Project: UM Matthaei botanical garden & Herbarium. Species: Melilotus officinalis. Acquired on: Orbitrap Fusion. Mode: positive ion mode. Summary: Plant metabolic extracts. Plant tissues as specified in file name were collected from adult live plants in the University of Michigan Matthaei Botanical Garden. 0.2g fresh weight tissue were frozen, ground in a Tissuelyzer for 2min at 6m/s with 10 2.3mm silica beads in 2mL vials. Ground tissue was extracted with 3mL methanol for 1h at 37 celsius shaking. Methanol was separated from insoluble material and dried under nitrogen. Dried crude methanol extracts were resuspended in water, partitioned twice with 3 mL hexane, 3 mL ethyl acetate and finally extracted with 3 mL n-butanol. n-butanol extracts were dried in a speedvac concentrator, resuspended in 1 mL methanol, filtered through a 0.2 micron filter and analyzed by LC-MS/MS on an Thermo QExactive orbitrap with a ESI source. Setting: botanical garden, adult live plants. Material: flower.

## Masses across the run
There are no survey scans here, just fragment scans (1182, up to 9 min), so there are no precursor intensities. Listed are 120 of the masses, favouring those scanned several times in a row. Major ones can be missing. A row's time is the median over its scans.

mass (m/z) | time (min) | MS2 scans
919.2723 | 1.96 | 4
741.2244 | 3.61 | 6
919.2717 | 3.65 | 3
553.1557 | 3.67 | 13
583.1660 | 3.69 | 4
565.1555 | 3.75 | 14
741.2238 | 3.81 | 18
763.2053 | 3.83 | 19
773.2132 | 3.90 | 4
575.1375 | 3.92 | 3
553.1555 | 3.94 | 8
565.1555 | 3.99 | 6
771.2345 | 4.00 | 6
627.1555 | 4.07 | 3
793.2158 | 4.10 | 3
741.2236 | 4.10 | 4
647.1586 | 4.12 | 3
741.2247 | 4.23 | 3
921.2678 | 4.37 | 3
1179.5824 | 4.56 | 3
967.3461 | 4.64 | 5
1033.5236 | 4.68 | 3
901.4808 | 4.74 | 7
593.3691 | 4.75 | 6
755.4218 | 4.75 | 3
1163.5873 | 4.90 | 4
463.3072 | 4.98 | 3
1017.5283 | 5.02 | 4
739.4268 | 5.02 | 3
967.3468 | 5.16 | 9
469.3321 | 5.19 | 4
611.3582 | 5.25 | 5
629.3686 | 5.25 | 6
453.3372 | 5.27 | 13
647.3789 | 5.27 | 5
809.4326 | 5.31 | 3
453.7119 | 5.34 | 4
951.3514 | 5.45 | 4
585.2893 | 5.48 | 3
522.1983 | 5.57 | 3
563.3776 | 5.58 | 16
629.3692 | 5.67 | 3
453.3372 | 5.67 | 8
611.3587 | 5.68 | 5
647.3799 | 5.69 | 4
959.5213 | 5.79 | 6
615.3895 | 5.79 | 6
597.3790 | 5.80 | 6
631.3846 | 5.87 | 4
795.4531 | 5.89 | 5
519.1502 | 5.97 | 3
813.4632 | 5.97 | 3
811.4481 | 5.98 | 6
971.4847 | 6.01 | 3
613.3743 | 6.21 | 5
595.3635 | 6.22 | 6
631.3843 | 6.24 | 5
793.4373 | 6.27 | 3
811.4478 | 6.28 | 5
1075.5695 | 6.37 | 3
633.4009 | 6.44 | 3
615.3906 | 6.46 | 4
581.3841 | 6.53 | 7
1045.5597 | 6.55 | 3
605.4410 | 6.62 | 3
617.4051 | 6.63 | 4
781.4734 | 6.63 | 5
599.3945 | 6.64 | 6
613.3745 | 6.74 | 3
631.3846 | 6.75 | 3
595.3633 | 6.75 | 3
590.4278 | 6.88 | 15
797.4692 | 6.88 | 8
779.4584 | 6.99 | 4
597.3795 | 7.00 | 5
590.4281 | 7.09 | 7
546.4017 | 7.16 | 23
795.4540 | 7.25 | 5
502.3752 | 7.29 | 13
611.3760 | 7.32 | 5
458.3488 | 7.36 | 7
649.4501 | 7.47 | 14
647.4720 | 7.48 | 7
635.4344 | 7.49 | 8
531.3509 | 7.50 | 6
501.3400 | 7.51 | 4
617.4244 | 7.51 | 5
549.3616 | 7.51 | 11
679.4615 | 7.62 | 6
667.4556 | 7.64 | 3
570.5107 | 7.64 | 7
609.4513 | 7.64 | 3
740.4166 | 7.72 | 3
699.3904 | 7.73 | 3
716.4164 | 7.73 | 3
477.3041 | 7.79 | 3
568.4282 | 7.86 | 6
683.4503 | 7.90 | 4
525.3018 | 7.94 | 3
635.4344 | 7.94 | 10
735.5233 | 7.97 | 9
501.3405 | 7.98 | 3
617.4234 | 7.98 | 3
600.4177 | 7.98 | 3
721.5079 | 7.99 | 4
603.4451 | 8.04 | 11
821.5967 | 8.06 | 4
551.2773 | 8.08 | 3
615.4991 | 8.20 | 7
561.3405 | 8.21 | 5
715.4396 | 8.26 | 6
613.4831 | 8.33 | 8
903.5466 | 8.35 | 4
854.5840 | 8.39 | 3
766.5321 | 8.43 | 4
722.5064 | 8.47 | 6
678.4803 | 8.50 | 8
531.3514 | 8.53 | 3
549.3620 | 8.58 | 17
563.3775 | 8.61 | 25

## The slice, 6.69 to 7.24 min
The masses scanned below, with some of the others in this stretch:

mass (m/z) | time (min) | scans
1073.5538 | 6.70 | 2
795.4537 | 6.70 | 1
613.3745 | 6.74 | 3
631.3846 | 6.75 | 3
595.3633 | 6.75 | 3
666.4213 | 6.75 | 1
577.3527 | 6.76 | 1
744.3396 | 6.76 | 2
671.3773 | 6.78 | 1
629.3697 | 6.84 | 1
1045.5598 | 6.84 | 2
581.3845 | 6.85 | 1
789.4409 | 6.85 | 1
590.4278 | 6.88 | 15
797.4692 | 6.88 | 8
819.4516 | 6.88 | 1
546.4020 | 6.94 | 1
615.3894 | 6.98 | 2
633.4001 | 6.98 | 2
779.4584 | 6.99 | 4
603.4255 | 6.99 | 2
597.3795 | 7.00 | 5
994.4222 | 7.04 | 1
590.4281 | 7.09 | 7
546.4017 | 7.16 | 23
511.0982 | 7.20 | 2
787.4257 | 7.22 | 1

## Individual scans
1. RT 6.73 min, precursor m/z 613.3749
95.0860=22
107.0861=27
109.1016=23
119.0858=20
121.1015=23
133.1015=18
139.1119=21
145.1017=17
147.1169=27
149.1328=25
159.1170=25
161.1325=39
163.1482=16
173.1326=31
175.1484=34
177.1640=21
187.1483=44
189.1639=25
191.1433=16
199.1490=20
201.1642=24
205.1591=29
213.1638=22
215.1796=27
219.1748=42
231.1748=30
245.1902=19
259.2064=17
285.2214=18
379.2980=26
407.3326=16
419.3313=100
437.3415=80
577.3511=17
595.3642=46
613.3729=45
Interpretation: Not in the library, but it fragments like a known compound (CC(=O)OCC1(C)C(OC(C)=O)CCC2(C)CC3CCC4=C(CC(=O)C5C4(C)CCC(OC(C)=O)C5(C)C)CC3(C)CC21) offset by +13.9793 = +O -H2. Likely C36H52O8, observed as [M+H]+. Treat the relationship as a lead only.
Annotated peaks: m/z 95.0860 C7H11+ | m/z 107.0861 C8H11+ | m/z 109.1016 C8H13+ | m/z 119.0858 C9H11+ | m/z 121.1015 C9H13+ | m/z 133.1015 C10H13+ | m/z 145.1017 C11H13+ | m/z 147.1169 C11H15+ | m/z 149.1328 C11H17+ | m/z 159.1170 C12H15+ | m/z 161.1325 C12H17+ | m/z 163.1482 C12H19+ | m/z 173.1326 C13H17+ | m/z 175.1484 C13H19+ | m/z 177.1640 C13H21+ | m/z 187.1483 C14H19+ | m/z 189.1639 C14H21+ | m/z 191.1433 C13H19O+ | m/z 199.1490 C15H19+ | m/z 201.1642 C15H21+ | m/z 205.1591 C14H21O+ | m/z 213.1638 C16H21+ | m/z 215.1796 C16H23+ | m/z 219.1748 C15H23O+ | m/z 231.1748 C16H23O+ | m/z 419.3313 C30H43O+ | m/z 437.3415 C30H45O2+ | m/z 595.3642 C36H51O7+ (H2O lost) | m/z 613.3729 C36H53O8+ precursor

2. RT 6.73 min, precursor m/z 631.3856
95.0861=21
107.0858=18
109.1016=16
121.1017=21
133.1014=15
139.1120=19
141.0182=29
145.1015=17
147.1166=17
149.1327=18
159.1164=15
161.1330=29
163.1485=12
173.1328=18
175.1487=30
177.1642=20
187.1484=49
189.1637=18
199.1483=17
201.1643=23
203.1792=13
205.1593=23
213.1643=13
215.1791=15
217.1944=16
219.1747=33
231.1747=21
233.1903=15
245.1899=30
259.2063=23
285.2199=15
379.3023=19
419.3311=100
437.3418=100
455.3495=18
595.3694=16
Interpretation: Composition C36H55O9+; not identified further.
Annotated peaks: m/z 95.0861 C7H11+ | m/z 107.0858 C8H11+ | m/z 109.1016 C8H13+ | m/z 121.1017 C9H13+ | m/z 133.1014 C10H13+ | m/z 139.1120 C9H15O+ | m/z 141.0182 C6H5O4+ | m/z 145.1015 C11H13+ | m/z 147.1166 C11H15+ | m/z 149.1327 C11H17+ | m/z 159.1164 C12H15+ | m/z 161.1330 C12H17+ | m/z 163.1485 C12H19+ | m/z 173.1328 C13H17+ | m/z 175.1487 C13H19+ | m/z 177.1642 C13H21+ | m/z 187.1484 C14H19+ | m/z 189.1637 C14H21+ | m/z 199.1483 C15H19+ | m/z 201.1643 C15H21+ | m/z 203.1792 C15H23+ | m/z 205.1593 C14H21O+ | m/z 213.1643 C16H21+ | m/z 215.1791 C16H23+ | m/z 217.1944 C16H25+ | m/z 219.1747 C15H23O+ | m/z 231.1747 C16H23O+ | m/z 233.1903 C16H25O+ | m/z 245.1899 C17H25O+ | m/z 259.2063 C18H27O+ | m/z 419.3311 C30H43O+ | m/z 437.3418 C30H45O2+

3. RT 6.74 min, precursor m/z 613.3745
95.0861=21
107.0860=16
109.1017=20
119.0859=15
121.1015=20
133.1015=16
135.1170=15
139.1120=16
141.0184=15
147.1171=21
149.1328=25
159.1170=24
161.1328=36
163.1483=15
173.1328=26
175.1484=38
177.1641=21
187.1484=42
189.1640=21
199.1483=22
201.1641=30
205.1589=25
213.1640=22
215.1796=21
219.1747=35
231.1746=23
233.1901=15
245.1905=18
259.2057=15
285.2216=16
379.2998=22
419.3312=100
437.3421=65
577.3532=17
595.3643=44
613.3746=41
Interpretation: Composition C36H53O8+; not identified further.
Annotated peaks: m/z 95.0861 C7H11+ | m/z 107.0860 C8H11+ | m/z 109.1017 C8H13+ | m/z 119.0859 C9H11+ | m/z 121.1015 C9H13+ | m/z 133.1015 C10H13+ | m/z 135.1170 C10H15+ | m/z 139.1120 C9H15O+ | m/z 141.0184 C6H5O4+ | m/z 147.1171 C11H15+ | m/z 149.1328 C11H17+ | m/z 159.1170 C12H15+ | m/z 161.1328 C12H17+ | m/z 163.1483 C12H19+ | m/z 173.1328 C13H17+ | m/z 175.1484 C13H19+ | m/z 177.1641 C13H21+ | m/z 187.1484 C14H19+ | m/z 189.1640 C14H21+ | m/z 199.1483 C15H19+ | m/z 201.1641 C15H21+ | m/z 205.1589 C14H21O+ | m/z 213.1640 C16H21+ | m/z 215.1796 C16H23+ | m/z 219.1747 C15H23O+ | m/z 231.1746 C16H23O+ | m/z 233.1901 C16H25O+ | m/z 245.1905 C17H25O+ | m/z 259.2057 C18H27O+ | m/z 285.2216 C20H29O+ | m/z 379.2998 C27H39O+ | m/z 419.3312 C30H43O+ | m/z 437.3421 C30H45O2+ | m/z 577.3532 C36H49O6+ (2 H2O lost) | m/z 595.3643 C36H51O7+ (H2O lost) | m/z 613.3746 C36H53O8+ precursor

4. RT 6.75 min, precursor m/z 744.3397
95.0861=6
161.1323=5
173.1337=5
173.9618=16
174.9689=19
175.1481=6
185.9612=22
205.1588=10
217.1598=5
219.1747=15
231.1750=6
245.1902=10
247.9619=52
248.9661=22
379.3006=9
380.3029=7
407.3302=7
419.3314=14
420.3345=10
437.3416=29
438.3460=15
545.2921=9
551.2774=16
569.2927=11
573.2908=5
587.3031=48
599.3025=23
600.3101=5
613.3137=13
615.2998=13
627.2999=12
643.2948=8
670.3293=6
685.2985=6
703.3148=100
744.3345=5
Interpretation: Precursor loses C5H7NO3 to 615.2998. By mass alone: 95.0861 C7H11+.

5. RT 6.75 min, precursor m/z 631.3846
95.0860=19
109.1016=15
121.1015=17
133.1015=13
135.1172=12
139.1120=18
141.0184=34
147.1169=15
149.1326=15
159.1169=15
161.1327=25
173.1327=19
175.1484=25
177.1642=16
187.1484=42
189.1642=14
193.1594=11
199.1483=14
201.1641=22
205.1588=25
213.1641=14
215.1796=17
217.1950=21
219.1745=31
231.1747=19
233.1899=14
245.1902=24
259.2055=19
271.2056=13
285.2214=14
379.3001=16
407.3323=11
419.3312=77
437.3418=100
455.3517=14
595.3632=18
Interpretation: Composition C36H55O9+; not identified further.
Annotated peaks: m/z 95.0860 C7H11+ | m/z 109.1016 C8H13+ | m/z 121.1015 C9H13+ | m/z 133.1015 C10H13+ | m/z 135.1172 C10H15+ | m/z 139.1120 C9H15O+ | m/z 141.0184 C6H5O4+ | m/z 147.1169 C11H15+ | m/z 149.1326 C11H17+ | m/z 159.1169 C12H15+ | m/z 161.1327 C12H17+ | m/z 173.1327 C13H17+ | m/z 175.1484 C13H19+ | m/z 177.1642 C13H21+ | m/z 187.1484 C14H19+ | m/z 189.1642 C14H21+ | m/z 193.1594 C13H21O+ | m/z 199.1483 C15H19+ | m/z 201.1641 C15H21+ | m/z 205.1588 C14H21O+ | m/z 213.1641 C16H21+ | m/z 215.1796 C16H23+ | m/z 217.1950 C16H25+ | m/z 219.1745 C15H23O+ | m/z 231.1747 C16H23O+ | m/z 233.1899 C16H25O+ | m/z 245.1902 C17H25O+ | m/z 259.2055 C18H27O+ | m/z 271.2056 C19H27O+ | m/z 285.2214 C20H29O+ | m/z 379.3001 C27H39O+ | m/z 407.3323 C29H43O+ | m/z 419.3312 C30H43O+ | m/z 437.3418 C30H45O2+ | m/z 455.3517 C30H47O3+ | m/z 595.3632 C36H51O7+ (2 H2O lost)

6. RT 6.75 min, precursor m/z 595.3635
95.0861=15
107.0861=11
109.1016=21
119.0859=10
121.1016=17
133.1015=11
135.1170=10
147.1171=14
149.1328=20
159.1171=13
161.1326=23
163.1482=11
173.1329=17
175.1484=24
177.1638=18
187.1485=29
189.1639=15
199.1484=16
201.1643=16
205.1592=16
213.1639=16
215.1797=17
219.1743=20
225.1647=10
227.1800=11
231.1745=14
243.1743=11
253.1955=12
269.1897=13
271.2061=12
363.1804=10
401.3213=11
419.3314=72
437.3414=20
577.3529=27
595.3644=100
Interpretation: Elutes with scan 1, and the two masses fit one molecule, C36H52O8, as [M+H]+ there and [M+H-H2O]+ here. The ion is then C36H51O7+.
Annotated peaks: m/z 95.0861 C7H11+ | m/z 107.0861 C8H11+ | m/z 109.1016 C8H13+ | m/z 119.0859 C9H11+ | m/z 121.1016 C9H13+ | m/z 133.1015 C10H13+ | m/z 135.1170 C10H15+ | m/z 147.1171 C11H15+ | m/z 149.1328 C11H17+ | m/z 159.1171 C12H15+ | m/z 161.1326 C12H17+ | m/z 163.1482 C12H19+ | m/z 173.1329 C13H17+ | m/z 175.1484 C13H19+ | m/z 177.1638 C13H21+ | m/z 187.1485 C14H19+ | m/z 189.1639 C14H21+ | m/z 199.1484 C15H19+ | m/z 201.1643 C15H21+ | m/z 205.1592 C14H21O+ | m/z 213.1639 C16H21+ | m/z 215.1797 C16H23+ | m/z 219.1743 C15H23O+ | m/z 225.1647 C17H21+ | m/z 227.1800 C17H23+ | m/z 231.1745 C16H23O+ | m/z 243.1743 C17H23O+ | m/z 253.1955 C19H25+ | m/z 269.1897 C19H25O+ | m/z 271.2061 C19H27O+ | m/z 363.1804 C20H27O6+ | m/z 401.3213 C30H41+ | m/z 419.3314 C30H43O+ | m/z 437.3414 C30H45O2+ | m/z 577.3529 C36H49O6+ (H2O lost) | m/z 595.3644 C36H51O7+ precursor

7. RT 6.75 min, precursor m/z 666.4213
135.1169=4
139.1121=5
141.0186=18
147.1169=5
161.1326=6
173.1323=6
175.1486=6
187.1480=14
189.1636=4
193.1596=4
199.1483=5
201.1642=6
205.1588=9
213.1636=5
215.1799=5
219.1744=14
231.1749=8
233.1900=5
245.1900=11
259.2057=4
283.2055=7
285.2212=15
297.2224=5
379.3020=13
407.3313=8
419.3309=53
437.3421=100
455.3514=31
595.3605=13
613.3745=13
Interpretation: C36H60NO10+; most likely C36H56O10 as [M+NH4]+. No structure assigned.
Annotated peaks: m/z 135.1169 C10H15+ | m/z 139.1121 C9H15O+ | m/z 141.0186 C6H5O4+ | m/z 147.1169 C11H15+ | m/z 161.1326 C12H17+ | m/z 173.1323 C13H17+ | m/z 175.1486 C13H19+ | m/z 187.1480 C14H19+ | m/z 189.1636 C14H21+ | m/z 193.1596 C13H21O+ | m/z 199.1483 C15H19+ | m/z 201.1642 C15H21+ | m/z 205.1588 C14H21O+ | m/z 213.1636 C16H21+ | m/z 215.1799 C16H23+ | m/z 219.1744 C15H23O+ | m/z 231.1749 C16H23O+ | m/z 233.1900 C16H25O+ | m/z 245.1900 C17H25O+ | m/z 259.2057 C18H27O+ | m/z 283.2055 C20H27O+ | m/z 285.2212 C20H29O+ | m/z 297.2224 C21H29O+ | m/z 407.3313 C29H43O+ | m/z 437.3421 C30H45O2+ | m/z 455.3514 C30H47O3+ | m/z 595.3605 C36H51O7+ | m/z 613.3745 C36H53O8+ (2 H2O + NH3 lost)

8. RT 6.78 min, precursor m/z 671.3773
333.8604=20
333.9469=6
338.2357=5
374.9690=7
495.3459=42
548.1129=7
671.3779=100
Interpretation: Comes out with scan 7, and together they fit one molecule, C36H56O10, as [M+NH4]+ there and [M+Na]+ here. That would make the ion C36H56NaO10+.

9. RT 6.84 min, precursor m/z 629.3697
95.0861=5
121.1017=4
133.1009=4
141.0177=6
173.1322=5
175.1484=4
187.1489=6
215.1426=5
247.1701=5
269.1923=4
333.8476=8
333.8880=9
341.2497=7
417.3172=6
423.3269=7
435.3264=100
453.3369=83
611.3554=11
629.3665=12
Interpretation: Composition C36H53O9+; not identified further.
Annotated peaks: m/z 95.0861 C7H11+ | m/z 121.1017 C9H13+ | m/z 133.1009 C10H13+ | m/z 141.0177 C6H5O4+ | m/z 173.1322 C13H17+ | m/z 175.1484 C13H19+ | m/z 187.1489 C14H19+ | m/z 215.1426 C15H19O+ | m/z 247.1701 C16H23O2+ | m/z 341.2497 C23H33O2+ | m/z 417.3172 C30H41O+ | m/z 423.3269 C29H43O2+ | m/z 435.3264 C30H43O2+ | m/z 453.3369 C30H45O3+ | m/z 611.3554 C36H51O8+ (H2O lost) | m/z 629.3665 C36H53O9+ precursor

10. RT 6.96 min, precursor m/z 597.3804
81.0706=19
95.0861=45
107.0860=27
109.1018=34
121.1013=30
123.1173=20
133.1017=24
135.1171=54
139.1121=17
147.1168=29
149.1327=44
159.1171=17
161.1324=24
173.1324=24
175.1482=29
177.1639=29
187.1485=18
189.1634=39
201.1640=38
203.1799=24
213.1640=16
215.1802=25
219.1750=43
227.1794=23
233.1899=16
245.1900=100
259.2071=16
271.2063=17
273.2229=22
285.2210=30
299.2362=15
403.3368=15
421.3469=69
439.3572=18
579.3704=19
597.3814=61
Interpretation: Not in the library, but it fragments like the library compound (CC(=O)OCC1(C)C(OC(C)=O)CCC2(C)CC3CCC4C(=CC(=O)C5C(C)(C)C(OC(C)=O)CCC45C)CC3(C)CC21) offset by -2.0157 = -H2. Formula C36H52O7, [M+H]+. The formula is firmer than the structure.
Annotated peaks: m/z 81.0706 C6H9+ | m/z 95.0861 C7H11+ | m/z 107.0860 C8H11+ | m/z 109.1018 C8H13+ | m/z 121.1013 C9H13+ | m/z 123.1173 C9H15+ | m/z 133.1017 C10H13+ | m/z 135.1171 C10H15+ | m/z 147.1168 C11H15+ | m/z 149.1327 C11H17+ | m/z 159.1171 C12H15+ | m/z 161.1324 C12H17+ | m/z 173.1324 C13H17+ | m/z 175.1482 C13H19+ | m/z 177.1639 C13H21+ | m/z 187.1485 C14H19+ | m/z 189.1634 C14H21+ | m/z 201.1640 C15H21+ | m/z 203.1799 C15H23+ | m/z 213.1640 C16H21+ | m/z 215.1802 C16H23+ | m/z 219.1750 C15H23O+ | m/z 227.1794 C17H23+ | m/z 245.1900 C17H25O+ | m/z 403.3368 C30H43+ | m/z 421.3469 C30H45O+ | m/z 579.3704 C36H51O6+ (H2O lost) | m/z 597.3814 C36H53O7+ precursor

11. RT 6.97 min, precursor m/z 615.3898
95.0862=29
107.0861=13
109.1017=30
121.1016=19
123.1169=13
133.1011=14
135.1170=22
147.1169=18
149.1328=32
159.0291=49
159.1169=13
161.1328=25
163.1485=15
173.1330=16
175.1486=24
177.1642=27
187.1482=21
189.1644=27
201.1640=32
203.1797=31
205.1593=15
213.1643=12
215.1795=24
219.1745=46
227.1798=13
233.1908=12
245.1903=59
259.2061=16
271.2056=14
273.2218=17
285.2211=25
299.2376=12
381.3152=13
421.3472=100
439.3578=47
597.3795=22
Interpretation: Composition C36H55O8+; not identified further.
Annotated peaks: m/z 95.0862 C7H11+ | m/z 107.0861 C8H11+ | m/z 109.1017 C8H13+ | m/z 121.1016 C9H13+ | m/z 123.1169 C9H15+ | m/z 133.1011 C10H13+ | m/z 135.1170 C10H15+ | m/z 147.1169 C11H15+ | m/z 149.1328 C11H17+ | m/z 159.0291 C6H7O5+ | m/z 159.1169 C12H15+ | m/z 161.1328 C12H17+ | m/z 163.1485 C12H19+ | m/z 173.1330 C13H17+ | m/z 175.1486 C13H19+ | m/z 177.1642 C13H21+ | m/z 187.1482 C14H19+ | m/z 189.1644 C14H21+ | m/z 201.1640 C15H21+ | m/z 203.1797 C15H23+ | m/z 205.1593 C14H21O+ | m/z 213.1643 C16H21+ | m/z 215.1795 C16H23+ | m/z 219.1745 C15H23O+ | m/z 227.1798 C17H23+ | m/z 233.1908 C16H25O+ | m/z 245.1903 C17H25O+ | m/z 259.2061 C18H27O+ | m/z 271.2056 C19H27O+ | m/z 273.2218 C19H29O+ | m/z 285.2211 C20H29O+ | m/z 299.2376 C21H31O+ | m/z 381.3152 C27H41O+ | m/z 421.3472 C30H45O+ | m/z 439.3578 C30H47O2+ | m/z 597.3795 C36H53O7+ (H2O lost)

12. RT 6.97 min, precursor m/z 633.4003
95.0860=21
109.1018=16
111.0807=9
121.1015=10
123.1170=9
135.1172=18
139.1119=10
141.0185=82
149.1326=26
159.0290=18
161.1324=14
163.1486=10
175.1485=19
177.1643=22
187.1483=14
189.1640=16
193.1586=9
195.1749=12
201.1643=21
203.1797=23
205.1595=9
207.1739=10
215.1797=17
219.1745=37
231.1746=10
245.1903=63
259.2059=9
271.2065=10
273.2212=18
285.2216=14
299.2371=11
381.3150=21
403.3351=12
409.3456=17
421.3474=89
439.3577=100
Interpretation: Composition C36H57O9+; not identified further.
Annotated peaks: m/z 95.0860 C7H11+ | m/z 109.1018 C8H13+ | m/z 111.0807 C7H11O+ | m/z 121.1015 C9H13+ | m/z 123.1170 C9H15+ | m/z 135.1172 C10H15+ | m/z 139.1119 C9H15O+ | m/z 141.0185 C6H5O4+ | m/z 149.1326 C11H17+ | m/z 159.0290 C6H7O5+ | m/z 161.1324 C12H17+ | m/z 163.1486 C12H19+ | m/z 175.1485 C13H19+ | m/z 177.1643 C13H21+ | m/z 187.1483 C14H19+ | m/z 189.1640 C14H21+ | m/z 193.1586 C13H21O+ | m/z 195.1749 C13H23O+ | m/z 201.1643 C15H21+ | m/z 203.1797 C15H23+ | m/z 205.1595 C14H21O+ | m/z 207.1739 C14H23O+ | m/z 215.1797 C16H23+ | m/z 219.1745 C15H23O+ | m/z 231.1746 C16H23O+ | m/z 245.1903 C17H25O+ | m/z 259.2059 C18H27O+ | m/z 271.2065 C19H27O+ | m/z 273.2212 C19H29O+ | m/z 285.2216 C20H29O+ | m/z 299.2371 C21H31O+ | m/z 381.3150 C27H41O+ | m/z 403.3351 C30H43+ | m/z 409.3456 C29H45O+ | m/z 421.3474 C30H45O+ | m/z 439.3577 C30H47O2+

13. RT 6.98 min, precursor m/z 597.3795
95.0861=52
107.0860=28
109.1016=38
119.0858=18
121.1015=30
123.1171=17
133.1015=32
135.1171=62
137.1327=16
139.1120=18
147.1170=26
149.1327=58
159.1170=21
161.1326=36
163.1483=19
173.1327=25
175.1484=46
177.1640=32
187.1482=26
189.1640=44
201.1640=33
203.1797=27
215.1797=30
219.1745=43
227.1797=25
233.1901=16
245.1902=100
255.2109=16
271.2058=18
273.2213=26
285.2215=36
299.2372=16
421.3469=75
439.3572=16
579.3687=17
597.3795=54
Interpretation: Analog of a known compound (CC(=O)OCC1(C)C(OC(C)=O)CCC2(C)CC3CCC4C(=CC(=O)C5C(C)(C)C(OC(C)=O)CCC45C)CC3(C)CC21); mass difference -2.0157, -H2. Ion C36H53O7+, neutral C36H52O7. The link is tentative.
Annotated peaks: m/z 95.0861 C7H11+ | m/z 107.0860 C8H11+ | m/z 109.1016 C8H13+ | m/z 119.0858 C9H11+ | m/z 121.1015 C9H13+ | m/z 123.1171 C9H15+ | m/z 133.1015 C10H13+ | m/z 135.1171 C10H15+ | m/z 137.1327 C10H17+ | m/z 147.1170 C11H15+ | m/z 149.1327 C11H17+ | m/z 159.1170 C12H15+ | m/z 161.1326 C12H17+ | m/z 163.1483 C12H19+ | m/z 173.1327 C13H17+ | m/z 175.1484 C13H19+ | m/z 177.1640 C13H21+ | m/z 187.1482 C14H19+ | m/z 189.1640 C14H21+ | m/z 201.1640 C15H21+ | m/z 203.1797 C15H23+ | m/z 215.1797 C16H23+ | m/z 219.1745 C15H23O+ | m/z 227.1797 C17H23+ | m/z 245.1902 C17H25O+ | m/z 255.2109 C19H27+ | m/z 421.3469 C30H45O+ | m/z 579.3687 C36H51O6+ (H2O lost) | m/z 597.3795 C36H53O7+ precursor

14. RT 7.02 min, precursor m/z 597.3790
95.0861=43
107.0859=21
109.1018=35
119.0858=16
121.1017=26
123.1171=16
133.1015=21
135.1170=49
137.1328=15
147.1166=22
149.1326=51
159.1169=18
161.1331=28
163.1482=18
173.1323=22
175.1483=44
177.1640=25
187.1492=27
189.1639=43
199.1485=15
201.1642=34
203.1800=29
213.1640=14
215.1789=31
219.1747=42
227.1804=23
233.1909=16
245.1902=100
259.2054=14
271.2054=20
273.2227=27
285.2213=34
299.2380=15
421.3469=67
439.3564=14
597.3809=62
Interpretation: Composition C36H53O7+; not identified further.
Annotated peaks: m/z 95.0861 C7H11+ | m/z 107.0859 C8H11+ | m/z 109.1018 C8H13+ | m/z 119.0858 C9H11+ | m/z 121.1017 C9H13+ | m/z 123.1171 C9H15+ | m/z 133.1015 C10H13+ | m/z 135.1170 C10H15+ | m/z 137.1328 C10H17+ | m/z 147.1166 C11H15+ | m/z 149.1326 C11H17+ | m/z 159.1169 C12H15+ | m/z 161.1331 C12H17+ | m/z 163.1482 C12H19+ | m/z 173.1323 C13H17+ | m/z 175.1483 C13H19+ | m/z 177.1640 C13H21+ | m/z 187.1492 C14H19+ | m/z 189.1639 C14H21+ | m/z 199.1485 C15H19+ | m/z 201.1642 C15H21+ | m/z 203.1800 C15H23+ | m/z 213.1640 C16H21+ | m/z 215.1789 C16H23+ | m/z 219.1747 C15H23O+ | m/z 227.1804 C17H23+ | m/z 233.1909 C16H25O+ | m/z 245.1902 C17H25O+ | m/z 259.2054 C18H27O+ | m/z 271.2054 C19H27O+ | m/z 273.2227 C19H29O+ | m/z 285.2213 C20H29O+ | m/z 299.2380 C21H31O+ | m/z 421.3469 C30H45O+ | m/z 439.3564 C30H47O2+ | m/z 597.3809 C36H53O7+ precursor

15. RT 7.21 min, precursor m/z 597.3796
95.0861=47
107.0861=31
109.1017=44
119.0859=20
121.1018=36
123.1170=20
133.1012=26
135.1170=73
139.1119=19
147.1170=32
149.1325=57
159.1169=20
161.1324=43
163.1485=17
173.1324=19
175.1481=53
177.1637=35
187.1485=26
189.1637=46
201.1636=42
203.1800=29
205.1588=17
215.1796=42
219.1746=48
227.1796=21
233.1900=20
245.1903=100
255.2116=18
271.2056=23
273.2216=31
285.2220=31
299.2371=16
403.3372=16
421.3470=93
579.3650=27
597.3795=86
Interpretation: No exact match. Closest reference: a known compound, CC(=O)OCC1(C)C(OC(C)=O)CCC2(C)CC3CCC4=C(CC(=O)C5C4(C)CCC(OC(C)=O)C5(C)C)CC3(C)CC21 ([M+H]+ 599.3942), shifted by -2.0157 (-H2). Ion C36H53O7+, neutral C36H52O7. The formula is firmer than the structure.
Annotated peaks: m/z 95.0861 C7H11+ | m/z 107.0861 C8H11+ | m/z 109.1017 C8H13+ | m/z 119.0859 C9H11+ | m/z 121.1018 C9H13+ | m/z 123.1170 C9H15+ | m/z 133.1012 C10H13+ | m/z 135.1170 C10H15+ | m/z 147.1170 C11H15+ | m/z 149.1325 C11H17+ | m/z 159.1169 C12H15+ | m/z 161.1324 C12H17+ | m/z 163.1485 C12H19+ | m/z 173.1324 C13H17+ | m/z 175.1481 C13H19+ | m/z 177.1637 C13H21+ | m/z 187.1485 C14H19+ | m/z 189.1637 C14H21+ | m/z 201.1636 C15H21+ | m/z 203.1800 C15H23+ | m/z 215.1796 C16H23+ | m/z 219.1746 C15H23O+ | m/z 227.1796 C17H23+ | m/z 245.1903 C17H25O+ | m/z 255.2116 C19H27+ | m/z 403.3372 C30H43+ | m/z 421.3470 C30H45O+ | m/z 597.3795 C36H53O7+ precursor

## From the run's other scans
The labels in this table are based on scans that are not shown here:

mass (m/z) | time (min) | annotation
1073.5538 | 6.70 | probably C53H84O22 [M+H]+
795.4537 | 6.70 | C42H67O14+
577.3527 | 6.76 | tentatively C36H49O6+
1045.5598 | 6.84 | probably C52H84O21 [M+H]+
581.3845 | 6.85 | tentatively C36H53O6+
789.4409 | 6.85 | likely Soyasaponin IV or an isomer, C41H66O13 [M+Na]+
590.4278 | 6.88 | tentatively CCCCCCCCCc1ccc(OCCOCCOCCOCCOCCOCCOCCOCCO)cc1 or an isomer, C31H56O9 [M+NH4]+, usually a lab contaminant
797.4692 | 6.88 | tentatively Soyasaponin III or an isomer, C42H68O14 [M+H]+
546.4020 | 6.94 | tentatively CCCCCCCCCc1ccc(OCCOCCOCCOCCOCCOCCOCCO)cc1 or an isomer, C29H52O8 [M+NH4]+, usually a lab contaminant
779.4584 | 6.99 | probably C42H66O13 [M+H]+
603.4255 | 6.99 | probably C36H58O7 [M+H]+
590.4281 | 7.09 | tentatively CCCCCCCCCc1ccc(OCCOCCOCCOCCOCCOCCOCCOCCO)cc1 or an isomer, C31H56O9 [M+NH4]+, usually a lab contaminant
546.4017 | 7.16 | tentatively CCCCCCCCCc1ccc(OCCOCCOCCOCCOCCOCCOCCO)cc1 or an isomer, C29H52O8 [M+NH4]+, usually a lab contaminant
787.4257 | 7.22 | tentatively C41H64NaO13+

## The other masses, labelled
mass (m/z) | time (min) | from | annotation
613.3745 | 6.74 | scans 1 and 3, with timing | probably [M+H-2H2O]+ of the molecule that gives 666.4213 (C36H56O10)
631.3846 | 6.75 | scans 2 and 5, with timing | probably [M+H-H2O]+ of the molecule that gives 666.4213 (C36H56O10)
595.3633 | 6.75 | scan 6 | tentatively C36H51O7+
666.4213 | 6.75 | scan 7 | probably C36H56O10 [M+NH4]+
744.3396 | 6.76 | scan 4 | unknown
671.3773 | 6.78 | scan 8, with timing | probably [M+Na]+ of the molecule that gives 666.4213 (C36H56O10)
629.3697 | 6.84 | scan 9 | C36H53O9+
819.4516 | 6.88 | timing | probably [M+Na]+ of the molecule that gives 797.4692 (tentatively Soyasaponin III or an isomer)
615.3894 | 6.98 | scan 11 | C36H55O8+
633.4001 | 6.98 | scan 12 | C36H57O9+
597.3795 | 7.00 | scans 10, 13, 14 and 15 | probably C36H52O7 [M+H]+
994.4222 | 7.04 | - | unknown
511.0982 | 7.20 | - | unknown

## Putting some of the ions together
- At 6.75 min, 4 masses probably come from one molecule, C36H56O10: 666.4213 [M+NH4]+, 671.3773 [M+Na]+, 631.3846 [M+H-H2O]+ and 613.3745 [M+H-2H2O]+.
- At 6.88 min, 2 masses probably come from one molecule, tentatively Soyasaponin III or an isomer (C42H68O14): 797.4692 [M+H]+ and 819.4516 [M+Na]+.